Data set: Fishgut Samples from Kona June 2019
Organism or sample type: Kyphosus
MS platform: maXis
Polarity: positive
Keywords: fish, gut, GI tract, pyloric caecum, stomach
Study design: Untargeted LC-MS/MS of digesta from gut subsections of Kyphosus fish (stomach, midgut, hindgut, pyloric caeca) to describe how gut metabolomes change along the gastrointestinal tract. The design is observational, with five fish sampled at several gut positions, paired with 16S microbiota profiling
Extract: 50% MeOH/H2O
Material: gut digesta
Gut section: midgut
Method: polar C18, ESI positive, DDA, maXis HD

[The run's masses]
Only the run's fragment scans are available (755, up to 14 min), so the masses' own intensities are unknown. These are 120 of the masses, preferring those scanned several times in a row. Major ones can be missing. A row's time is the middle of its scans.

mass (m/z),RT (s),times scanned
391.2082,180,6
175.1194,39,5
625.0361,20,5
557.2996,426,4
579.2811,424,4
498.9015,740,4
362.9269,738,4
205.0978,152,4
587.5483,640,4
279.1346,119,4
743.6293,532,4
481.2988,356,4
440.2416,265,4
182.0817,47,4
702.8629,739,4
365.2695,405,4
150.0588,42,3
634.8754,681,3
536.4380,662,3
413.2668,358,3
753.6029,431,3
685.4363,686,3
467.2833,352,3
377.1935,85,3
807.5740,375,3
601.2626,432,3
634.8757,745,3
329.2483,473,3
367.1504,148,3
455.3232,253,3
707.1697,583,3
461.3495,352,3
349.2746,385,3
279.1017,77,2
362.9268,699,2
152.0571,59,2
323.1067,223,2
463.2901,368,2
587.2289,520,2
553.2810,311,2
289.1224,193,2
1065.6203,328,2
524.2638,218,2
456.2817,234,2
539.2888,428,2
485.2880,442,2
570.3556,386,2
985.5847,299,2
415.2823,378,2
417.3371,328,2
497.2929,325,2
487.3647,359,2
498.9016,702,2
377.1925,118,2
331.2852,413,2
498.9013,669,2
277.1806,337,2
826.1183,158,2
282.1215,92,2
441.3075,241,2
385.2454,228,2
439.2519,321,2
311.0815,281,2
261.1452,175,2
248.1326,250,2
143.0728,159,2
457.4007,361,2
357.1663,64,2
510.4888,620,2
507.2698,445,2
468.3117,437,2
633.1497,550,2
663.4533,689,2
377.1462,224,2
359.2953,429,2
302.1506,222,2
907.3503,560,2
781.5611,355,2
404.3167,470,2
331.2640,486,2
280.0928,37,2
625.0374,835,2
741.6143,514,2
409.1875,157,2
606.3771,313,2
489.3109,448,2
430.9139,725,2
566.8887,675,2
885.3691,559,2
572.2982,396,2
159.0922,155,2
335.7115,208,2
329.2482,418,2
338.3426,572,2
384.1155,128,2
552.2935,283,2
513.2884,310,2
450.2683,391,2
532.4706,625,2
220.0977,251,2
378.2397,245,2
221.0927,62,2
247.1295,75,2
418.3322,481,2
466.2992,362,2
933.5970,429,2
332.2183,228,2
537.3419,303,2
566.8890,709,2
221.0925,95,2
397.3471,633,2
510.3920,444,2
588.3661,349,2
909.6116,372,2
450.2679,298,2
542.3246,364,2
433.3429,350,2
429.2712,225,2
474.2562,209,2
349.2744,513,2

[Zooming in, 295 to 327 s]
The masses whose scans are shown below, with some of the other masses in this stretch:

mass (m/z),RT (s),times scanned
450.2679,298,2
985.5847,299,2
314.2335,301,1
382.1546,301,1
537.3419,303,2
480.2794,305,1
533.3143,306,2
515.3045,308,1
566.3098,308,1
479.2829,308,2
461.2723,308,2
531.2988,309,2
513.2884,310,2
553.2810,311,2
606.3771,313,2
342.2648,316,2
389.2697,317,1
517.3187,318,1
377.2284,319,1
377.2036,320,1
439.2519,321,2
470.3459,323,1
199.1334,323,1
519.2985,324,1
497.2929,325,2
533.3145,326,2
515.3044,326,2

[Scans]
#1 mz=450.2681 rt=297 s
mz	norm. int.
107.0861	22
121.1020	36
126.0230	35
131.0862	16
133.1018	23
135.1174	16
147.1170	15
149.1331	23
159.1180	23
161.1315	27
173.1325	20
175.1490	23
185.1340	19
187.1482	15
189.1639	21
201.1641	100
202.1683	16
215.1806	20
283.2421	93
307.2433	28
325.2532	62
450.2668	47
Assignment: Ion formula C25H40NO4S+; adduct and structure open. (p = 0.99). Likely class: Steroids and steroid derivatives.
Peaks:
  450.2668 precursor
  325.2532 C23H33O+ loss of C2H7NO3S
  307.2433 C23H31+
  283.2421 C21H31+ loss of C4H9NO4S
  215.1806 C16H23+
  201.1641 C15H21+
  189.1639 C14H21+
  187.1482 C14H19+
  175.1490 C13H19+
  173.1325 C13H17+
  159.1180 C12H15+
  149.1331 C11H17+
  147.1170 C11H15+
  135.1174 C10H15+
  133.1018 C10H13+
  131.0862 C10H11+
  126.0230 C2H8NO3S+
  121.1020 C9H13+
  107.0861 C8H11+

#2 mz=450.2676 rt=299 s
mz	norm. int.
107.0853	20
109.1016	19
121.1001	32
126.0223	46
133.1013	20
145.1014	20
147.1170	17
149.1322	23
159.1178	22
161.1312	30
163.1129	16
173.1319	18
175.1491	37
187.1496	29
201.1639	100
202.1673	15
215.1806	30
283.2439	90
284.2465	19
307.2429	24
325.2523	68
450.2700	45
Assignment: Ion formula C25H40NO4S+; adduct and structure open. (p = 0.99). Likely class: Steroids and steroid derivatives.
Peaks:
  450.2700 precursor
  325.2523 C23H33O+ loss of C2H7NO3S
  307.2429 C23H31+
  283.2439 C21H31+ loss of C4H9NO4S
  215.1806 C16H23+
  201.1639 C15H21+
  187.1496 C14H19+
  175.1491 C13H19+
  163.1129 C11H15O+
  159.1178 C12H15+
  149.1322 C11H17+
  147.1170 C11H15+
  145.1014 C11H13+
  133.1013 C10H13+
  126.0223 C2H8NO3S+
  109.1016 C8H13+
  107.0853 C8H11+

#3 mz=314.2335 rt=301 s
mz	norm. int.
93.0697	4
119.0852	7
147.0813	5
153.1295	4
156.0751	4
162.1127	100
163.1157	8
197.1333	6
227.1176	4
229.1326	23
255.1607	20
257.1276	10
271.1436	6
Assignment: Ion formula probably C17H32NO4+. (p = 0.55).
Peaks:
  255.1607 C14H23O4+ loss of C3H9N
  197.1333 C15H17+
  162.1127 C7H16NO3+ loss of C10H16O
  147.0813 C10H11O+
  119.0852 C9H11+
  93.0697 C7H9+

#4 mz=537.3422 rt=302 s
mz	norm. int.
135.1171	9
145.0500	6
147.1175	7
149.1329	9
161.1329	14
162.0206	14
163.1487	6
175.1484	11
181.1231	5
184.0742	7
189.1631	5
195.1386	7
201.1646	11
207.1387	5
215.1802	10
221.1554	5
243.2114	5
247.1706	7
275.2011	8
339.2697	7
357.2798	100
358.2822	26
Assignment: Level 3: related to the [M+H-H2O]+ ion of 23-carboxy-7-hydroxy-24-norcholan-3-yl b-D-glucopyranosiduronic acid, CC(CCC(=O)O)C1CCC2C3C(O)CC4CC(OC5OC(C(=O)O)C(O)C(O)C5O)CCC4(C)C3CCC12C, with +H2 -O (-13.9793 Da). 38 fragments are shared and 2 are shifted. Ion formula C30H49O8+. Probably a carbonyl reduced to CH2; the site is not known.
Peaks:
  357.2798 C24H37O2+ loss of C6H12O6
  339.2697 C24H35O+ loss of C6H14O7
  275.2011 C18H27O2+
  247.1706 C16H23O2+
  243.2114 C18H27+
  221.1554 C14H21O2+
  215.1802 C16H23+
  207.1387 C13H19O2+
  201.1646 C15H21+
  195.1386 C12H19O2+
  181.1231 C11H17O2+
  175.1484 C13H19+
  163.1487 C12H19+
  161.1329 C12H17+
  149.1329 C11H17+
  147.1175 C11H15+
  145.0500 C6H9O4+
  135.1171 C10H15+

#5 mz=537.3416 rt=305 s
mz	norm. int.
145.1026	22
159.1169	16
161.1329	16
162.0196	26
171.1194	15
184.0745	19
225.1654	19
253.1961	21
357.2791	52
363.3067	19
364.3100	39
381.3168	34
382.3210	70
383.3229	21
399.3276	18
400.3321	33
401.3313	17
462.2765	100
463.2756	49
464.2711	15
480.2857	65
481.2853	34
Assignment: Ion formula probably C30H49O8+.

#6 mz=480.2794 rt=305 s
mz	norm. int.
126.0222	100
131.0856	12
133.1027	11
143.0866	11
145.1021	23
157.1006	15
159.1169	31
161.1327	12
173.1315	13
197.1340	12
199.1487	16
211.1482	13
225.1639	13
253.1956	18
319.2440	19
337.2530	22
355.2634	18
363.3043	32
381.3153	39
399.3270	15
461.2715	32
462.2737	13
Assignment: Ion formula C26H42NO5S+; adduct and structure open. (p = 0.94). Likely class: Steroids and steroid derivatives.
Peaks:
  355.2634 C24H35O2+ loss of C2H7NO3S
  337.2530 C24H33O+
  319.2440 C24H31+
  253.1956 C19H25+
  225.1639 C17H21+
  211.1482 C16H19+
  199.1487 C15H19+
  197.1340 C15H17+
  161.1327 C12H17+
  159.1169 C12H15+
  157.1006 C12H13+
  145.1021 C11H13+
  143.0866 C11H11+
  131.0856 C10H11+
  126.0222 C2H8NO3S+

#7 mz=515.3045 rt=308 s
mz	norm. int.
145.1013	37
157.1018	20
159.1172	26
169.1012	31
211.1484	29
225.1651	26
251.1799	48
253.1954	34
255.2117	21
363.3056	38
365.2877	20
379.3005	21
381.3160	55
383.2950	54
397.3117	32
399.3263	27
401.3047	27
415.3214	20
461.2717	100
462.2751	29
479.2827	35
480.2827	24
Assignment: Ion formula C27H47O7S+; adduct and structure open. (p = 0.99). Likely class: Steroids and steroid derivatives.
Peaks:
  479.2827 C27H43O5S+ loss of 2 H2O
  461.2717 C27H41O4S+ loss of 3 H2O
  415.3214 C27H43O3+
  401.3047 C26H41O3+
  383.2950 C26H39O2+
  365.2877 C23H41OS+ loss of C4H6O6
  255.2117 C19H27+
  253.1954 C19H25+
  251.1799 C19H23+
  225.1651 C17H21+
  211.1484 C16H19+
  169.1012 C13H13+
  159.1172 C12H15+
  157.1018 C12H13+
  145.1013 C11H13+

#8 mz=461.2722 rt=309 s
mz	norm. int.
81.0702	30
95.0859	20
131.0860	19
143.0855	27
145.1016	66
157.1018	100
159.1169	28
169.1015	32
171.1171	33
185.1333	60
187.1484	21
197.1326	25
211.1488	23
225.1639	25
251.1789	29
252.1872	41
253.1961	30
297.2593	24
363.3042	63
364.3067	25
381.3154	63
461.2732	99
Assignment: Ion formula probably C27H41O4S+. This ion alone may not settle the call. (p = 0.82).
Peaks:
  461.2732 precursor
  381.3154 C27H41O+ loss of SO3
  363.3042 C27H39+ loss of H2O4S
  297.2593 C22H33+ loss of C5H8O4S
  253.1961 C19H25+
  252.1872 C19H24+•
  251.1789 C19H23+
  225.1639 C17H21+
  211.1488 C16H19+
  197.1326 C15H17+
  187.1484 C14H19+
  185.1333 C14H17+
  171.1171 C13H15+
  169.1015 C13H13+
  159.1169 C12H15+
  157.1018 C12H13+
  145.1016 C11H13+
  143.0855 C11H11+
  131.0860 C10H11+
  95.0859 C7H11+
  81.0702 C6H9+

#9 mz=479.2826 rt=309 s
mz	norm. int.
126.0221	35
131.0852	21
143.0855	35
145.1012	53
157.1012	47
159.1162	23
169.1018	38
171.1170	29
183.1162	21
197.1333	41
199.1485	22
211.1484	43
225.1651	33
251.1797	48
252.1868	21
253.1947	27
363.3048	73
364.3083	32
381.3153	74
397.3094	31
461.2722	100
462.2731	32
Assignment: Ion C27H43O5S+, likely [M+H-2H2O]+ of C27H46O7S; structure open. (p = 0.74). Likely class: Steroids and steroid derivatives.
Peaks:
  461.2722 C27H41O4S+ loss of H2O
  397.3094 C27H41O2+ loss of H2O3S
  381.3153 C27H41O+ loss of H2O4S
  253.1947 C19H25+
  252.1868 C19H24+•
  251.1797 C19H23+
  225.1651 C17H21+
  211.1484 C16H19+
  199.1485 C15H19+
  197.1333 C15H17+
  171.1170 C13H15+
  169.1018 C13H13+
  157.1012 C12H13+
  145.1012 C11H13+
  143.0855 C11H11+
  131.0852 C10H11+

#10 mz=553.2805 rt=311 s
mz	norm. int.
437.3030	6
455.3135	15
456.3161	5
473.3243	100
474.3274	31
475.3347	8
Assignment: Ion C27H46NaO8S+, likely [M+Na]+ of C27H46O8S; structure open. (p = 0.96). Likely class: Steroids and steroid derivatives.
Peaks:
  473.3243 C27H46NaO5+ loss of SO3
  455.3135 C27H44NaO4+ loss of H2O4S

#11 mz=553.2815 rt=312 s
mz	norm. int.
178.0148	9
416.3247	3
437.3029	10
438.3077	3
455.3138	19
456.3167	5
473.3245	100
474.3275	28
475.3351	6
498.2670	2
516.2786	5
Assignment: Ion C27H46NaO8S+, likely [M+Na]+ of C27H46O8S; structure open. (p = 0.95). Likely class: Steroids and steroid derivatives.
Peaks:
  473.3245 C27H46NaO5+ loss of SO3
  455.3138 C27H44NaO4+ loss of H2O4S

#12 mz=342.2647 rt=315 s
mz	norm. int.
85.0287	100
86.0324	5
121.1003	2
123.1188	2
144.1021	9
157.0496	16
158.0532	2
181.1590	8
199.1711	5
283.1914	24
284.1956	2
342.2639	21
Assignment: CAR 12:1, C19H35NO4, [M+H]+; acylcarnitine by its class-specific fragments. Double-bond position and branching are not determined.
Peaks:
  342.2639 precursor
  283.1914 C16H27O4+ loss of C3H9N
  181.1590 C12H21O+ loss of C7H15NO3
  157.0496 C7H9O4+ loss of C12H27N
  144.1021 C7H14NO2+ loss of C12H22O2
  85.0287 C4H5O2+

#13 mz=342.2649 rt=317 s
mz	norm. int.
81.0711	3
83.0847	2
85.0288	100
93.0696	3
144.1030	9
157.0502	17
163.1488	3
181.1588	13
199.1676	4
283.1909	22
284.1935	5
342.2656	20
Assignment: [M+H]+ of CAR 12:1, C19H35NO4 (rule-based lipid annotation).
Peaks:
  342.2656 precursor
  283.1909 C16H27O4+ loss of C3H9N
  181.1588 C12H21O+ loss of C7H15NO3
  157.0502 C7H9O4+ loss of C12H27N
  144.1030 C7H14NO2+ loss of C12H22O2
  85.0288 C4H5O2+

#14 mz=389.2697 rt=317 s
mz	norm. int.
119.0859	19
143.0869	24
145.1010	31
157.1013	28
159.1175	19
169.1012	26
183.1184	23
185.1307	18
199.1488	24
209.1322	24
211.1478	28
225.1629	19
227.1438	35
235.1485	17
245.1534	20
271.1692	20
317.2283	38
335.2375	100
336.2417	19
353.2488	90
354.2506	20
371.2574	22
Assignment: Ion formula C24H37O4+; adduct and structure open. (p = 1.00). Likely class: Steroids and steroid derivatives.
Peaks:
  371.2574 C24H35O3+ loss of H2O
  353.2488 C24H33O2+ loss of 2 H2O
  335.2375 C24H31O+ loss of 3 H2O
  317.2283 C24H29+
  271.1692 C18H23O2+ loss of C6H14O2
  245.1534 C16H21O2+ loss of C8H16O2
  227.1438 C16H19O+ loss of C8H18O3
  211.1478 C16H19+ loss of C8H18O4
  209.1322 C16H17+
  199.1488 C15H19+ loss of C9H18O4
  169.1012 C13H13+
  159.1175 C12H15+
  157.1013 C12H13+
  145.1010 C11H13+
  143.0869 C11H11+
  119.0859 C9H11+

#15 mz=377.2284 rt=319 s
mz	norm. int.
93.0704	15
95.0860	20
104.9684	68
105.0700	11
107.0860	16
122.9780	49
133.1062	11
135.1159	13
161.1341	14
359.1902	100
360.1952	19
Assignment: Ion formula probably C20H34NaO5+. A better scan would help confirm this.

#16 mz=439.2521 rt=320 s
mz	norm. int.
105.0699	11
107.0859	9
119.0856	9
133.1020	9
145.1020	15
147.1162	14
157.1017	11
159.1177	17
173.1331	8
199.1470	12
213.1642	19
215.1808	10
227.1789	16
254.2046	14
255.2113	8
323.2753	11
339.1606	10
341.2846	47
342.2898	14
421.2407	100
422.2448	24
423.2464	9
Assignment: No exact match. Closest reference: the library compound, CC(CCCO)C1CCC2C3C(O)CC4CC(O)CCC4(C)C3CC(O)C12C ([M+H-2H2O]+ 359.2945), shifted by +79.9568 (+O3S). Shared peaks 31, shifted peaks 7. That gives C24H39O5S+. Suggests sulfate added. The formula is firmer than the structure.
Peaks:
  421.2407 C24H37O4S+ loss of H2O
  341.2846 C24H37O+ loss of H2O4S
  255.2113 C19H27+ loss of C5H12O5S
  254.2046 C19H26+•
  227.1789 C17H23+
  215.1808 C16H23+
  213.1642 C16H21+
  173.1331 C13H17+
  159.1177 C12H15+
  157.1017 C12H13+
  145.1020 C11H13+
  133.1020 C10H13+
  119.0856 C9H11+
  107.0859 C8H11+
  105.0699 C8H9+

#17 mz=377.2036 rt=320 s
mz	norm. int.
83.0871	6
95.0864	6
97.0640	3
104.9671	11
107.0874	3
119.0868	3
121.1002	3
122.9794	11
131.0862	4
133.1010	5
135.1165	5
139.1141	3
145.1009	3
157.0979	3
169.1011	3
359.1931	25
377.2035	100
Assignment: Losses from the precursor: H2O to 359.1931. Fragments with one fitting formula: 169.1011 C13H13+, 157.0979 C7H13N2O2+, 145.1009 C11H13+, 135.1165 C10H15+, 133.1010 C10H13+, 131.0862 C10H11+, 95.0864 C7H11+.

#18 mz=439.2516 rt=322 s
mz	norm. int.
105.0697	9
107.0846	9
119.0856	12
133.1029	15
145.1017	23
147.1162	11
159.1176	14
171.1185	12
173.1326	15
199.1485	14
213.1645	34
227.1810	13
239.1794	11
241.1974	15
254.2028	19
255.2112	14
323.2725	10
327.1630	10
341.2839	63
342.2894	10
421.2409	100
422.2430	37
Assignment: Ion C24H39O5S+, likely [M+H-2H2O]+ of C24H42O7S; structure open. (p = 0.89). Likely class: Steroids and steroid derivatives.
Structure candidates for C24H42O7S [M+H-2H2O]+, most likely first:
  0.47 Petromyzonol sulfate, CC(CCCOS(=O)(=O)O)C1CCC2C3C(O)CC4CC(O)CCC4(C)C3CC(O)C12C
  0.03 CC(CCCO)C1CCC2C3C(O)CC4CC(OS(=O)(=O)O)CCC4(C)C3CC(O)C12C (in silico)
  0.50 something else
Peaks:
  421.2409 C24H37O4S+ loss of H2O
  341.2839 C24H37O+ loss of H2O4S
  327.1630 C17H27O4S+ loss of C7H12O
  255.2112 C19H27+ loss of C5H12O5S
  254.2028 C19H26+•
  239.1794 C18H23+
  227.1810 C17H23+
  213.1645 C16H21+
  199.1485 C15H19+
  173.1326 C13H17+
  159.1176 C12H15+
  145.1017 C11H13+
  119.0856 C9H11+
  105.0697 C8H9+

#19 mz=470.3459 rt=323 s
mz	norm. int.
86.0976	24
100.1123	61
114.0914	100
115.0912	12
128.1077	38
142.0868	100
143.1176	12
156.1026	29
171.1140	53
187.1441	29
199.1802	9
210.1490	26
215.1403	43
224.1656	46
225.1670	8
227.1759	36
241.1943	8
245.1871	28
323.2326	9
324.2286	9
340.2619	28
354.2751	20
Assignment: Fragments with one fitting formula: 156.1026 C8H14NO2+, 142.0868 C7H12NO2+, 128.1077 C7H14NO+, 100.1123 C6H14N+.

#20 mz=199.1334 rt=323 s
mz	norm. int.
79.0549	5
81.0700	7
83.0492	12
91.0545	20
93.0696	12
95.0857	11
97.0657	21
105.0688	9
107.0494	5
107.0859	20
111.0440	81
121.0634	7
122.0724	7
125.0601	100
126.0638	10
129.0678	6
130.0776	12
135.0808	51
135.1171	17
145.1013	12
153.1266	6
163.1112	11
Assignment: Ion C11H19O3+, likely [M+H]+ of C11H18O3; structure open. (p = 0.96).
Peaks:
  163.1112 C11H15O+ loss of 2 H2O
  145.1013 C11H13+ loss of 3 H2O
  135.1171 C10H15+ loss of CH2O2 + H2O
  135.0808 C9H11O+
  130.0776 C10H10+•
  125.0601 C7H9O2+ loss of C4H10O
  111.0440 C6H7O2+ loss of C5H12O
  107.0859 C8H11+ loss of C3H8O3
  107.0494 C7H7O+
  97.0657 C6H9O+ loss of C5H10O2
  95.0857 C7H11+ loss of C4H8O3
  93.0696 C7H9+ loss of C4H10O3
  91.0545 C7H7+
  83.0492 C5H7O+ loss of C6H12O2
  81.0700 C6H9+ loss of C5H10O3
  79.0549 C6H7+ loss of C5H12O3

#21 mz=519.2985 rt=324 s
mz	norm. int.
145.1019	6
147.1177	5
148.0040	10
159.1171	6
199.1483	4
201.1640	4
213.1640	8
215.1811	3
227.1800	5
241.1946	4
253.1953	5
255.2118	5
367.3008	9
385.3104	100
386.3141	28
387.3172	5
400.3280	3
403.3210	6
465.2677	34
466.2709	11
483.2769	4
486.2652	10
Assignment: Ion formula C26H47O8S+; adduct and structure open.

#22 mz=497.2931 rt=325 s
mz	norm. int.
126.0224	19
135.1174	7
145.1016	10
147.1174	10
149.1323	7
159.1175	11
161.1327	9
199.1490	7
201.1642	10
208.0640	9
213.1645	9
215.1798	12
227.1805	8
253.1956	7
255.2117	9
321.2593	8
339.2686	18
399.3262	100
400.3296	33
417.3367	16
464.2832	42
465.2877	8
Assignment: [M+H-2H2O]+ of C27H48O8S: 5b-Cyprinol sulfate, CC(CCCC(CO)COS(=O)(=O)O)C1CCC2C3C(O)CC4CC(O)CCC4(C)C3CC(O)C12C, or an isomer much like it. (p = 0.96). Likely class: Steroids and steroid derivatives.
Structure candidates for C27H48O8S [M+H-2H2O]+, most likely first:
  0.29 5b-Cyprinol sulfate, CC(CCCC(CO)COS(=O)(=O)O)C1CCC2C3C(O)CC4CC(O)CCC4(C)C3CC(O)C12C
  0.71 something else
Peaks:
  417.3367 C27H45O3+ loss of SO3
  399.3262 C27H43O2+ loss of H2O4S
  339.2686 C24H35O+
  321.2593 C24H33+
  255.2117 C19H27+
  253.1956 C19H25+
  227.1805 C17H23+
  215.1798 C16H23+
  213.1645 C16H21+
  201.1642 C15H21+
  199.1490 C15H19+
  161.1327 C12H17+
  159.1175 C12H15+
  149.1323 C11H17+
  147.1174 C11H15+
  145.1016 C11H13+
  135.1174 C10H15+

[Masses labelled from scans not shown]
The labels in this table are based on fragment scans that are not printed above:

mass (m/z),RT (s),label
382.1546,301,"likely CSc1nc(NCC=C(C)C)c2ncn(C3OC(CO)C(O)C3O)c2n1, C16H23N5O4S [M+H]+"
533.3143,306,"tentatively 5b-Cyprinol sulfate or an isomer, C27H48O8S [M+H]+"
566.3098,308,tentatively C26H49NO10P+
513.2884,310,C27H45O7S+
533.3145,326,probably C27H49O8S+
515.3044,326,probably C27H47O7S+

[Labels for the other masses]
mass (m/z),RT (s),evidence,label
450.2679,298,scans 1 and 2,C25H40NO4S+
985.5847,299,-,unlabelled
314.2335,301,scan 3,tentatively C17H32NO4+
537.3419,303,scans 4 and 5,C30H49O8+
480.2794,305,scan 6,C26H42NO5S+
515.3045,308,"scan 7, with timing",probably [M+H]+ of the molecule that gives 479.2829 (C27H46O7S)
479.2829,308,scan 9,probably C27H46O7S [M+H-2H2O]+
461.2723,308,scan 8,tentatively C27H41O4S+
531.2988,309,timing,probably [M+H]+ of the molecule that gives 553.2810 (C27H46O8S)
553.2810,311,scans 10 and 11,probably C27H46O8S [M+Na]+
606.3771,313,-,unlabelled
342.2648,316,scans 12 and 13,"CAR 12:1, C19H35NO4 [M+H]+"
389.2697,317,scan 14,C24H37O4+
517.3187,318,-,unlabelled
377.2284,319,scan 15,tentatively C20H34NaO5+
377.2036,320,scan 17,unlabelled
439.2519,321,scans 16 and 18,probably C24H42O7S [M+H-2H2O]+
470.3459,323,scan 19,unlabelled
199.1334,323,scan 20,probably C11H18O3 [M+H]+
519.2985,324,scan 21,probably C26H47O8S+
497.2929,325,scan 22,"5b-Cyprinol sulfate or an isomer, C27H48O8S [M+H-2H2O]+"

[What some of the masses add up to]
- At 308 s, 2 masses probably come from one molecule, C27H46O7S: 479.2829 [M+H-2H2O]+ and 515.3045 [M+H]+.
- At 311 s, 2 masses probably come from one molecule, C27H46O8S: 553.2810 [M+Na]+ and 531.2988 [M+H]+.